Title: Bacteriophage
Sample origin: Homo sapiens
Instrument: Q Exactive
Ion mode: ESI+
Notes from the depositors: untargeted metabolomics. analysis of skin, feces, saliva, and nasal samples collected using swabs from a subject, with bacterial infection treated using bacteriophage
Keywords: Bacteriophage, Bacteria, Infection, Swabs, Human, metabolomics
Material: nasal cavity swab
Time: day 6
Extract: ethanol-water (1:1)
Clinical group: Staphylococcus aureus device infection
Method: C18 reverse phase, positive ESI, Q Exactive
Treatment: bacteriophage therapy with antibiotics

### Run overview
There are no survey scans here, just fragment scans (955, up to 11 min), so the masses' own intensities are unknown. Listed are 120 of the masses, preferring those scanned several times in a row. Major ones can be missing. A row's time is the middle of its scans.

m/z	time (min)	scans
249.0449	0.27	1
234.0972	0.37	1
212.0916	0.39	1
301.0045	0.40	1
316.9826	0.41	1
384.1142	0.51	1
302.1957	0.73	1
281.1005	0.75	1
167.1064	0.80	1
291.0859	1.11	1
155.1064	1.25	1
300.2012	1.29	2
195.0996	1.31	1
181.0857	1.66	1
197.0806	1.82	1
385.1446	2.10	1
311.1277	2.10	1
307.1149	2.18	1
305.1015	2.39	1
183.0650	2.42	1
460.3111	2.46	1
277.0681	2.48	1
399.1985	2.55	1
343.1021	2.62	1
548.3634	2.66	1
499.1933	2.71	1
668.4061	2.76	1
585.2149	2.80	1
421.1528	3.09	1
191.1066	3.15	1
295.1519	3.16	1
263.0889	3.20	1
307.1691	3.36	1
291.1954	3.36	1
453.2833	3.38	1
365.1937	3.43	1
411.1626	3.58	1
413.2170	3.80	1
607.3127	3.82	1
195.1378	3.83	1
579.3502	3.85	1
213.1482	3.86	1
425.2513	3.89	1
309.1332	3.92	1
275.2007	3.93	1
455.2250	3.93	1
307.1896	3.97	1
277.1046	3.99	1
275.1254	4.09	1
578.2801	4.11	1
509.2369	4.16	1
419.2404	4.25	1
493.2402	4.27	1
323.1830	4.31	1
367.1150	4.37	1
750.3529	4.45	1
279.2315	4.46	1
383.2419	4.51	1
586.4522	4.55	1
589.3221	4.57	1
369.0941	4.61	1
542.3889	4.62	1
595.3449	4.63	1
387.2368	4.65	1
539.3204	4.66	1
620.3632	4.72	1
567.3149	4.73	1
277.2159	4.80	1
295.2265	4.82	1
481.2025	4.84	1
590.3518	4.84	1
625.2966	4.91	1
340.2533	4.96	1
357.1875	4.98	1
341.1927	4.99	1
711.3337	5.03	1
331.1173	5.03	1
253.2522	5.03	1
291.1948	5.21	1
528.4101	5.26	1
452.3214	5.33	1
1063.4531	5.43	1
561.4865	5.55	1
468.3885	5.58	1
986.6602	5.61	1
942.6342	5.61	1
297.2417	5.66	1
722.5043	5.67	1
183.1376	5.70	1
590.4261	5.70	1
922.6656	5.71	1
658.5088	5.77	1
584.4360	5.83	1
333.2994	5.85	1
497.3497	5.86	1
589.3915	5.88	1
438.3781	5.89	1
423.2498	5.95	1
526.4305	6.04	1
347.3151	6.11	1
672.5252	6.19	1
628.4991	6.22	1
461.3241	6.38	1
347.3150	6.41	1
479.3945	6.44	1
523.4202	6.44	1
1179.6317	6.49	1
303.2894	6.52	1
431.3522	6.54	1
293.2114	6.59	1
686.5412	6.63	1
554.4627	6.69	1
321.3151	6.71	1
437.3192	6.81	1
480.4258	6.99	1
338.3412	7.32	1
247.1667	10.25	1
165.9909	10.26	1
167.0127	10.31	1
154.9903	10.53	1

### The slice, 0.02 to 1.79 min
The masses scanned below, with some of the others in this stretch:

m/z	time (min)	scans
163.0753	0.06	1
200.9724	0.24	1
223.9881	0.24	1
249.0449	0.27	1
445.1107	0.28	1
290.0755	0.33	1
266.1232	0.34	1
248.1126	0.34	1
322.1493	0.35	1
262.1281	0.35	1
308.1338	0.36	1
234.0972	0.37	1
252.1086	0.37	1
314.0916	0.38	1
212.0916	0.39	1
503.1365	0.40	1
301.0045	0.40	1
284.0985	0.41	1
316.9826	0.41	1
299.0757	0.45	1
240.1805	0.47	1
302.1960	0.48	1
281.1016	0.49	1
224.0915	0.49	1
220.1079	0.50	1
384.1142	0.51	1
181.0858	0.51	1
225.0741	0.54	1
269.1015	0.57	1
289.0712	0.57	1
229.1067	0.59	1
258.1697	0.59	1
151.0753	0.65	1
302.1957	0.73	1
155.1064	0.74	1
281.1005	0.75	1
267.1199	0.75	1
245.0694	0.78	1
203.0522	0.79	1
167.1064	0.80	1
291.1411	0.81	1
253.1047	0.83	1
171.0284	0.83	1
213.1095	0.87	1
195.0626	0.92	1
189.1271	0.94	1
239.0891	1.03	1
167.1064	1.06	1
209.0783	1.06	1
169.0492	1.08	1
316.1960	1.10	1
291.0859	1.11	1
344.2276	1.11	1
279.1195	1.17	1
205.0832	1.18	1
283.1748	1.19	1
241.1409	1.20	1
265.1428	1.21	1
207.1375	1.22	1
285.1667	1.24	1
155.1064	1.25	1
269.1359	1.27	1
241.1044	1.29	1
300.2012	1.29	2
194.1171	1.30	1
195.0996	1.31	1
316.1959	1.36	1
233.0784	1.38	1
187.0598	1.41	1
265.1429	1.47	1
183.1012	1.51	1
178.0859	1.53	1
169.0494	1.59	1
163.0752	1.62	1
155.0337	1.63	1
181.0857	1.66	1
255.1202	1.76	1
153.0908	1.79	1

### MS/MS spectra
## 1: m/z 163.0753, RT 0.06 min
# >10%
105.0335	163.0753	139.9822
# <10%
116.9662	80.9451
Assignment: Ion formula C10H11O2+; adduct and structure open. (p = 1.00).
Structure candidates for C10H10O2 [M+H]+, most likely first: Allyl benzoate, C=CCOC(=O)c1ccccc1 (0.40); Benzoylacetone, CC(=O)CC(=O)c1ccccc1 (0.17); none of these (0.43)
Peaks: 163.0753: C10H11O2+ (precursor); 105.0335: C7H5O+

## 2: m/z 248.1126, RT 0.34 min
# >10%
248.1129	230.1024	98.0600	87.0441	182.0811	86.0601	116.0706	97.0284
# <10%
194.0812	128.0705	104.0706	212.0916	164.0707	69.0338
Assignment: Ion formula C10H18NO6+; adduct and structure open. (p = 1.00). Class: Carboxylic acids and derivatives.
Peaks: 248.1129: C10H18NO6+ (precursor); 230.1024: C10H16NO5+; 212.0916: C10H14NO4+; 194.0812: C10H12NO3+; 182.0811: C9H12NO3+; 164.0707: C9H10NO2+; 128.0705: C6H10NO2+; 116.0706: C5H10NO2+; 104.0706: C4H10NO2+; 98.0600: C5H8NO+; 97.0284: C5H5O2+; 87.0441: C4H7O2+; 86.0601: C4H8NO+; 69.0338: C4H5O+

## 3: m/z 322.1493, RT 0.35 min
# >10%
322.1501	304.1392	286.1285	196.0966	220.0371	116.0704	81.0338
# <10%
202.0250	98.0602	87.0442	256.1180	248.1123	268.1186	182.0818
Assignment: Ion C13H24NO8+, likely [M+H]+ of C13H23NO8; structure open. (p = 0.85).
Peaks: 322.1501: C13H24NO8+ (precursor); 304.1392: C13H22NO7+; 286.1285: C13H20NO6+; 268.1186: C13H18NO5+; 256.1180: C12H18NO5+; 248.1123: C10H18NO6+; 196.0966: C10H14NO3+; 116.0704: C5H10NO2+; 98.0602: C5H8NO+; 87.0442: C4H7O2+; 81.0338: C5H5O+

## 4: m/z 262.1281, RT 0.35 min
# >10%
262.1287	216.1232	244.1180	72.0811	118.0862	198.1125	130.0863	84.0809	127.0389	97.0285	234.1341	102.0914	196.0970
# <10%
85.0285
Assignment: Ion formula C11H20NO6+; adduct and structure open. (p = 1.00).
Structure candidates for C11H21NO7 [M+H-H2O]+, most likely first: N-(1-Deoxy-1-fructosyl)valine, CC(C)C(NCC1(O)OC(CO)C(O)C1O)C(=O)O (0.16); CC(C)C(NCC(=O)C(O)C(O)C(O)CO)C(=O)O (0.10); N-(1-deoxy-fructopyranos-1-yl)-valine betaine, CC(C)C(NCC1(O)OCC(O)C(O)C1O)C(=O)O (0.04); none of these (0.70)
Peaks: 262.1287: C11H20NO6+ (precursor); 244.1180: C11H18NO5+; 234.1341: C10H20NO5+; 216.1232: C10H18NO4+; 198.1125: C10H16NO3+; 196.0970: C10H14NO3+; 130.0863: C6H12NO2+; 127.0389: C6H7O3+; 118.0862: C5H12NO2+; 102.0914: C5H12NO+; 97.0285: C5H5O2+; 85.0285: C4H5O2+; 84.0809: C5H10N+; 72.0811: C4H10N+

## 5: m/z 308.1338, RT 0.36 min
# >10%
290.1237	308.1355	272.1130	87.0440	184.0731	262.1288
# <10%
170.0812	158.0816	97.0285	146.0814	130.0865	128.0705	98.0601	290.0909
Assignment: Ion C12H22NO8+, likely [M+H]+ of C12H21NO8; structure open. (p = 0.84).
Peaks: 308.1355: C12H22NO8+ (precursor); 290.1237: C12H20NO7+; 272.1130: C12H18NO6+; 262.1288: C11H20NO6+; 170.0812: C8H12NO3+; 158.0816: C7H12NO3+; 146.0814: C6H12NO3+; 130.0865: C6H12NO2+; 128.0705: C6H10NO2+; 98.0601: C5H8NO+; 97.0285: C5H5O2+; 87.0440: C4H7O2+

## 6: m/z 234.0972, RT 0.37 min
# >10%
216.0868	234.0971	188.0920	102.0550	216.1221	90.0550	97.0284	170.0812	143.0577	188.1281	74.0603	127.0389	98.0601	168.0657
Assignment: Ion formula C9H16NO6+; adduct and structure open. (p = 1.00).
Peaks: 234.0971: C9H16NO6+ (precursor); 216.0868: C9H14NO5+; 188.0920: C8H14NO4+; 170.0812: C8H12NO3+; 168.0657: C8H10NO3+; 127.0389: C6H7O3+; 102.0550: C4H8NO2+; 98.0601: C5H8NO+; 97.0284: C5H5O2+; 90.0550: C3H8NO2+; 74.0603: C3H8NO+

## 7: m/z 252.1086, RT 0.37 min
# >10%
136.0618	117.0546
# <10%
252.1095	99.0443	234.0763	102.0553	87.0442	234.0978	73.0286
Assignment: Neutral formula C10H13N5O3 ([M+H]+); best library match Deoxyadenosine, SMILES Nc1ncnc2c1ncn2C1CC(O)C(CO)O1.
Peaks: 252.1095: C10H14N5O3+ (precursor); 136.0618: C5H6N5+ protonated adenine; 117.0546: C5H9O3+; 99.0443: C5H7O2+; 73.0286: C3H5O2+

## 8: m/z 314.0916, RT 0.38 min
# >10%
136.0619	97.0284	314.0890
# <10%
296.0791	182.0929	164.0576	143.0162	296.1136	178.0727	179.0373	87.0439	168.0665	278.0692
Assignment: C11H15N5O4S, [M+H]+: 5'-Deoxy-5'-(methylsulfinyl)adenosine or an isomer (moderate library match). CS(=O)CC1OC(n2cnc3c(N)ncnc32)C(O)C1O.
Peaks: 314.0890: C11H16N5O4S+ (precursor); 178.0727: C7H8N5O+; 143.0162: C6H7O2S+; 136.0619: C5H6N5+; 97.0284: C5H5O2+

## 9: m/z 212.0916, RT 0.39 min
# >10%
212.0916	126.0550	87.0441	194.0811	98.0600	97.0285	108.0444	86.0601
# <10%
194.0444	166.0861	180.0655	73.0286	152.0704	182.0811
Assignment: Ion formula C10H14NO4+; adduct and structure open. (p = 1.00).
Peaks: 212.0916: C10H14NO4+ (precursor); 194.0811: C10H12NO3+; 182.0811: C9H12NO3+; 180.0655: C9H10NO3+; 166.0861: C9H12NO2+; 152.0704: C8H10NO2+; 126.0550: C6H8NO2+; 108.0444: C6H6NO+; 98.0600: C5H8NO+; 97.0285: C5H5O2+; 87.0441: C4H7O2+; 86.0601: C4H8NO+; 73.0286: C3H5O2+

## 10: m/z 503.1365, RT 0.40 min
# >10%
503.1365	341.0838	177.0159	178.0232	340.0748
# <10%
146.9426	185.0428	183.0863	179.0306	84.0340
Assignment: Ion C19H28NaO14+, likely [M+Na]+ of C19H28O14; structure open. (p = 0.98). Class: Organooxygen compounds.
Structure candidates for C19H28O14 [M+Na]+, most likely first: COc1cc(O)cc(OC2OC(CO)C(O)C(O)C2O)c1OC1OC(CO)C(O)C(O)C1O (in silico) (0.11); COc1c(OC2OC(CO)C(O)C(O)C2O)ccc(OC2OC(CO)C(O)C(O)C2O)c1O (in silico) (0.04); COc1cc(OC2OC(CO)C(O)C(O)C2O)cc(O)c1OC1OC(CO)C(O)C(O)C1O (in silico) (0.04); none of these (0.81)
Peaks: 503.1365: C19H28NaO14+ (precursor); 341.0838: C13H18NaO9+; 185.0428: C6H10NaO5+; 183.0863: C6H15O6+; 179.0306: C7H8NaO4+; 178.0232: C7H7NaO4+•; 177.0159: C7H6NaO4+

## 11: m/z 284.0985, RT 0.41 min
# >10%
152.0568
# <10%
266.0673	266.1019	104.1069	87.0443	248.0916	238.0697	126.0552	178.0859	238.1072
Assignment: Ion C10H14N5O5+, likely [M+H]+ of C10H13N5O5; structure open. (p = 0.93).
Structure candidates for C10H13N5O5 [M+H]+, most likely first: Crotonoside, Nc1nc(O)nc2c1ncn2C1OC(CO)C(O)C1O (0.10); Guanosine, Nc1nc2c(ncn2C2OC(CO)C(O)C2O)c(=O)[nH]1 (0.05); none of these (0.85)
Peaks: 152.0568: C5H6N5O+; 87.0443: C4H7O2+

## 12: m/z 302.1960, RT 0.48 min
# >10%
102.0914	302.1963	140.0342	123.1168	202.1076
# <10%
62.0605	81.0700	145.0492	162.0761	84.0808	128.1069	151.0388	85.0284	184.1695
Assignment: Ion formula C15H28NO5+; adduct and structure open. (p = 0.99).
Structure candidates for C15H27NO5 [M+H]+, most likely first: CC1(C)CC(O)CC(C)(C)N1CCOC(=O)CCC(=O)O (0.17); CC1(C)CC(OC(=O)CCC(=O)O)CC(C)(C)N1CCO (0.05); none of these (0.78)
Peaks: 302.1963: C15H28NO5+ (precursor); 202.1076: C9H16NO4+; 162.0761: C6H12NO4+; 145.0492: C6H9O4+; 140.0342: C6H6NO3+; 128.1069: C7H14NO+; 123.1168: C9H15+; 102.0914: C5H12NO+; 84.0808: C5H10N+; 81.0700: C6H9+; 62.0605: C2H8NO+

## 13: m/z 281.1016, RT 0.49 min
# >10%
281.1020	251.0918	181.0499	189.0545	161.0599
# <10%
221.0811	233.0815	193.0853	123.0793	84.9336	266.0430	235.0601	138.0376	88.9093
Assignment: Best ion formula, uncertain: C14H17O6+. This ion alone may not settle the call. (p = 0.85).
Peaks: 281.1020: C14H17O6+ (precursor); 251.0918: C13H15O5+; 235.0601: C12H11O5+; 233.0815: C13H13O4+; 221.0811: C12H13O4+; 193.0853: C11H13O3+; 189.0545: C11H9O3+; 181.0499: C9H9O4+; 161.0599: C10H9O2+

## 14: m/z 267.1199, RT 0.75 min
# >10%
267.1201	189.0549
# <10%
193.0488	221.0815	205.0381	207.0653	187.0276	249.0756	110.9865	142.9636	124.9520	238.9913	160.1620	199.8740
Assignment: Best ion formula, uncertain: C12H20NaO5+. A better scan would help confirm this.

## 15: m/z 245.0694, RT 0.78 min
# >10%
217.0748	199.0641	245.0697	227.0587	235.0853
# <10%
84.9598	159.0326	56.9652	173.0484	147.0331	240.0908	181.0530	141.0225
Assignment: Reads as metal adduct ion. (p = 0.85)

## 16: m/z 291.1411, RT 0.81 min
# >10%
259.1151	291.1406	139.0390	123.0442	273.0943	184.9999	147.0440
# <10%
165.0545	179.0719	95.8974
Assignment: Mass differences fit CH4O to 259.1151. Fragments with one fitting formula: 123.0442 C7H7O2+. Tentative formulas, best first: C11H24NaO7+ 0.46. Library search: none.

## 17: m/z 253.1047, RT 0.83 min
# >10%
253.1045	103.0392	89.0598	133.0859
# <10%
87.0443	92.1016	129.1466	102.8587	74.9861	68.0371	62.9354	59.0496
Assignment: Best ion formula, uncertain: C11H18NaO5+. This ion alone may not settle the call. (p = 0.58).
Peaks: 253.1045: C11H18NaO5+ (precursor); 133.0859: C6H13O3+; 103.0392: C4H7O3+; 89.0598: C4H9O2+; 87.0443: C4H7O2+; 59.0496: C3H7O+

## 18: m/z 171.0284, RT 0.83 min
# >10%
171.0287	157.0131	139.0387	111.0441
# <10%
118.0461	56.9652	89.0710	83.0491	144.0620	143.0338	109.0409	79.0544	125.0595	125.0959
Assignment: Best ion formula, uncertain: C7H7O5+. This spectrum alone may not be enough to confirm it.

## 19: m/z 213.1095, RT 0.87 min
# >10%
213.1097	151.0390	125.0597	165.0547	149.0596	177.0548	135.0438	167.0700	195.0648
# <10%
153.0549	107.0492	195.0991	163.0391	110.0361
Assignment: Best ion formula, uncertain: C9H18NaO4+. This spectrum alone may not be enough to confirm it.

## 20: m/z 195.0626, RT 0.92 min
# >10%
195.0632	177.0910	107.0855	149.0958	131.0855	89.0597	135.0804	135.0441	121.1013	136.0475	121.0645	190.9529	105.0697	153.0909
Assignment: Best ion formula, uncertain: C8H12NaO4+.

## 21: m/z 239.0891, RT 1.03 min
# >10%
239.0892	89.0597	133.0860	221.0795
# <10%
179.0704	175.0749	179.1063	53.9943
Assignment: Ion C10H16NaO5+, likely [M+Na]+ of C10H16O5; structure open. A better scan would help confirm this. (p = 0.87).
Peaks: 239.0892: C10H16NaO5+ (precursor); 179.0704: C10H11O3+; 133.0860: C6H13O3+; 89.0597: C4H9O2+

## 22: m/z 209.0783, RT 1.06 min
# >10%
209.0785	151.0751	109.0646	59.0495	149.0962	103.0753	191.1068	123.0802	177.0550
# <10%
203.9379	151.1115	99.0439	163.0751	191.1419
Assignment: Best ion formula, uncertain: C9H14NaO4+. (p = 0.77).
Peaks: 209.0785: C9H14NaO4+ (precursor); 151.0751: C9H11O2+; 123.0802: C8H11O+; 109.0646: C7H9O+; 103.0753: C5H11O2+; 99.0439: C5H7O2+; 59.0495: C3H7O+

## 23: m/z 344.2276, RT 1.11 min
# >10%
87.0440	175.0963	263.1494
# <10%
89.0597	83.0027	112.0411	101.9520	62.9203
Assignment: [M+NH4]+ of C14H30O8; best candidate, uncertain: heptaethylene glycol, OCCOCCOCCOCCOCCOCCOCCO. (p = 0.66).
Structure candidates for C14H30O8 [M+NH4]+, most likely first: heptaethylene glycol, OCCOCCOCCOCCOCCOCCOCCO (0.66); none of these (0.34)
Peaks: 263.1494: C12H23O6+; 175.0963: C8H15O4+; 89.0597: C4H9O2+; 87.0440: C4H7O2+

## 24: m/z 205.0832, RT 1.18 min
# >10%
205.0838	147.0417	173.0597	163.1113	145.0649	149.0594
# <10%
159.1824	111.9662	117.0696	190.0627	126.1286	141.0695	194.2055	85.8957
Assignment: Best ion formula, uncertain: C10H14NaO3+. A better scan would help confirm this. (p = 0.76).
Peaks: 205.0838: C10H14NaO3+ (precursor); 149.0594: C9H9O2+; 147.0417: C7H8NaO2+; 145.0649: C10H9O+; 117.0696: C9H9+

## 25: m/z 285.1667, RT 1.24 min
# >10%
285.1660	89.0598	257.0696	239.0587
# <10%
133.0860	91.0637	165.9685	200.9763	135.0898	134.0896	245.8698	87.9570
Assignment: Best ion formula, uncertain: C13H26NaO5+.

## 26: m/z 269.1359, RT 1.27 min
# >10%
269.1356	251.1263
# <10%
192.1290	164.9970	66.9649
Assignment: Best ion formula, uncertain: C12H22NaO5+. A better scan would help confirm this.

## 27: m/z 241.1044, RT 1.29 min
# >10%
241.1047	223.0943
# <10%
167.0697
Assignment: Best ion formula, uncertain: C10H18NaO5+. A better scan would help confirm this. (p = 0.87).
Peaks: 241.1047: C10H18NaO5+ (precursor); 223.0943: C10H16NaO4+; 167.0697: C9H11O3+

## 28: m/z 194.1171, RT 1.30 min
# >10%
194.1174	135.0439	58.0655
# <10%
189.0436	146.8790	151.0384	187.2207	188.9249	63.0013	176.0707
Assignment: Ion C11H16NO2+, likely [M]+ of C11H16NO2; structure open. (p = 0.86).
Structure candidates for C11H16NO2 [M]+, most likely first: (4-carboxyphenyl)methyl-trimethylazanium, C[N+](C)(C)Cc1ccc(C(=O)O)cc1 (0.51); (3-carboxyphenyl)methyl-trimethylazanium, C[N+](C)(C)Cc1cccc(C(=O)O)c1 (0.06); none of these (0.43)
Peaks: 194.1174: C11H16NO2+ (precursor); 135.0439: C8H7O2+; 58.0655: C3H8N+

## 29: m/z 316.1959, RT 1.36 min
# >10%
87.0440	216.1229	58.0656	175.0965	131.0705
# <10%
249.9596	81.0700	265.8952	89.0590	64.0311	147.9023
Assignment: Fragments with one fitting formula: 131.0705 C6H11O3+, 87.0440 C4H7O2+, 81.0700 C6H9+, 58.0656 C3H8N+. No formula scored well. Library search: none.

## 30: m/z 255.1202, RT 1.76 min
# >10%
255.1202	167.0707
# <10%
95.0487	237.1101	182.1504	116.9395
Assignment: Best ion formula, uncertain: C11H20NaO5+. (p = 0.83).
Structure candidates for C11H20O5 [M+Na]+, most likely first: diethyl 3-hydroxy-3-methylhexanedioate, CCOC(=O)CCC(C)(O)CC(=O)OCC (0.10); none of these (0.90)
Peaks: 255.1202: C11H20NaO5+ (precursor); 237.1101: C11H18NaO4+; 167.0707: C9H11O3+; 95.0487: C6H7O+

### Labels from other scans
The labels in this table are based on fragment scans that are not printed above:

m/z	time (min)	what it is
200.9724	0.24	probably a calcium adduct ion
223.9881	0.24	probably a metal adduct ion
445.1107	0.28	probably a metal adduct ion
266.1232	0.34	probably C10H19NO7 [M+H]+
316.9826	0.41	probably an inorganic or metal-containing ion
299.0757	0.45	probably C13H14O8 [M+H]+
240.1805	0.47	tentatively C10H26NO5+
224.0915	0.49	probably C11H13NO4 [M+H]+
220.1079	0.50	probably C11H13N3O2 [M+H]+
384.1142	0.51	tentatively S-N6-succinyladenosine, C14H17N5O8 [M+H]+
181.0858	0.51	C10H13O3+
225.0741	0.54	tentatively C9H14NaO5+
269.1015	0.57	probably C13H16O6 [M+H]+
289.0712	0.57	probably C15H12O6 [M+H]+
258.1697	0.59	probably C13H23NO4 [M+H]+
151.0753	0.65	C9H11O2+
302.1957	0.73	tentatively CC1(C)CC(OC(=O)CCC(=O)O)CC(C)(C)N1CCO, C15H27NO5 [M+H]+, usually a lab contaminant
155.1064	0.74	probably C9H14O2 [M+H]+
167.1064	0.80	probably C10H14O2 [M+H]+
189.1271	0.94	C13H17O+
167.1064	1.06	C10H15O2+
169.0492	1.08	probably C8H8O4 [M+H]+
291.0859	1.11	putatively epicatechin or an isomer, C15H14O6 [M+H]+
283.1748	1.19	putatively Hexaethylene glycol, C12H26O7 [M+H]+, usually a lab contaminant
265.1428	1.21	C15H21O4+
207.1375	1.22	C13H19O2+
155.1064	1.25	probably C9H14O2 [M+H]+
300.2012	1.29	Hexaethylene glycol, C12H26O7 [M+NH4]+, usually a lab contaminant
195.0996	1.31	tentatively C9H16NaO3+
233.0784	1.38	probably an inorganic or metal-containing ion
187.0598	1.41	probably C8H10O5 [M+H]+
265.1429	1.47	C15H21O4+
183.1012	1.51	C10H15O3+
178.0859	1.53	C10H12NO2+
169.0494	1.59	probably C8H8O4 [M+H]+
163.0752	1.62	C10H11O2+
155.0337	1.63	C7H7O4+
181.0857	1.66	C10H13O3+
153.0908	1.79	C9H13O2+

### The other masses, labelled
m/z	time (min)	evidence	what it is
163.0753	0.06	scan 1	C10H11O2+
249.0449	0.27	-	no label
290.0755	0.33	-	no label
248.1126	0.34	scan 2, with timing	probably [M+H-H2O]+ of the molecule that gives 266.1232 (C10H19NO7)
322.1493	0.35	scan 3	probably C13H23NO8 [M+H]+
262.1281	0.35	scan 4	C11H20NO6+
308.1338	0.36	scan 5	probably C12H21NO8 [M+H]+
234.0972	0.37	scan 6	C9H16NO6+
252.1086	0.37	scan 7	putatively Deoxyadenosine, C10H13N5O3 [M+H]+
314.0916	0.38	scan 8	tentatively 5'-Deoxy-5'-(methylsulfinyl)adenosine or an isomer, C11H15N5O4S [M+H]+
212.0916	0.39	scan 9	C10H14NO4+
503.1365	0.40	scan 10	probably C19H28O14 [M+Na]+
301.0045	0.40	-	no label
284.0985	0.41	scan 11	probably C10H13N5O5 [M+H]+
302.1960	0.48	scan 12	C15H28NO5+
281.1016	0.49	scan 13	tentatively C14H17O6+
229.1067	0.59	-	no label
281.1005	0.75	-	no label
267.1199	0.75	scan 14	tentatively C12H20NaO5+
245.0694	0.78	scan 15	probably a metal adduct ion
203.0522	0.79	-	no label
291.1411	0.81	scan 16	no label
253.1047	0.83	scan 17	tentatively C11H18NaO5+
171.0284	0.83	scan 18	tentatively C7H7O5+
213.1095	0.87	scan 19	tentatively C9H18NaO4+
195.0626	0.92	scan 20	tentatively C8H12NaO4+
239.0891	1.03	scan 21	probably C10H16O5 [M+Na]+
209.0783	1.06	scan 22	tentatively C9H14NaO4+
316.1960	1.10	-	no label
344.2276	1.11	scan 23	tentatively heptaethylene glycol, C14H30O8 [M+NH4]+, usually a lab contaminant
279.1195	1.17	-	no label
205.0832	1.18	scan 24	tentatively C10H14NaO3+
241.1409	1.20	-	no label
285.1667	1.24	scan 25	tentatively C13H26NaO5+
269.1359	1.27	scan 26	tentatively C12H22NaO5+
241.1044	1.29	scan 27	tentatively C10H18NaO5+
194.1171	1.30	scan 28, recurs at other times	probably C11H16NO2 [M]+ (perhaps background, or a peak's tail)
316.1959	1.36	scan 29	no label
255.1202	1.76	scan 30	tentatively C11H20NaO5+

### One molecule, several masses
- At 0.34 min, 2 masses probably come from one molecule, C10H19NO7: 266.1232 [M+H]+ and 248.1126 [M+H-H2O]+.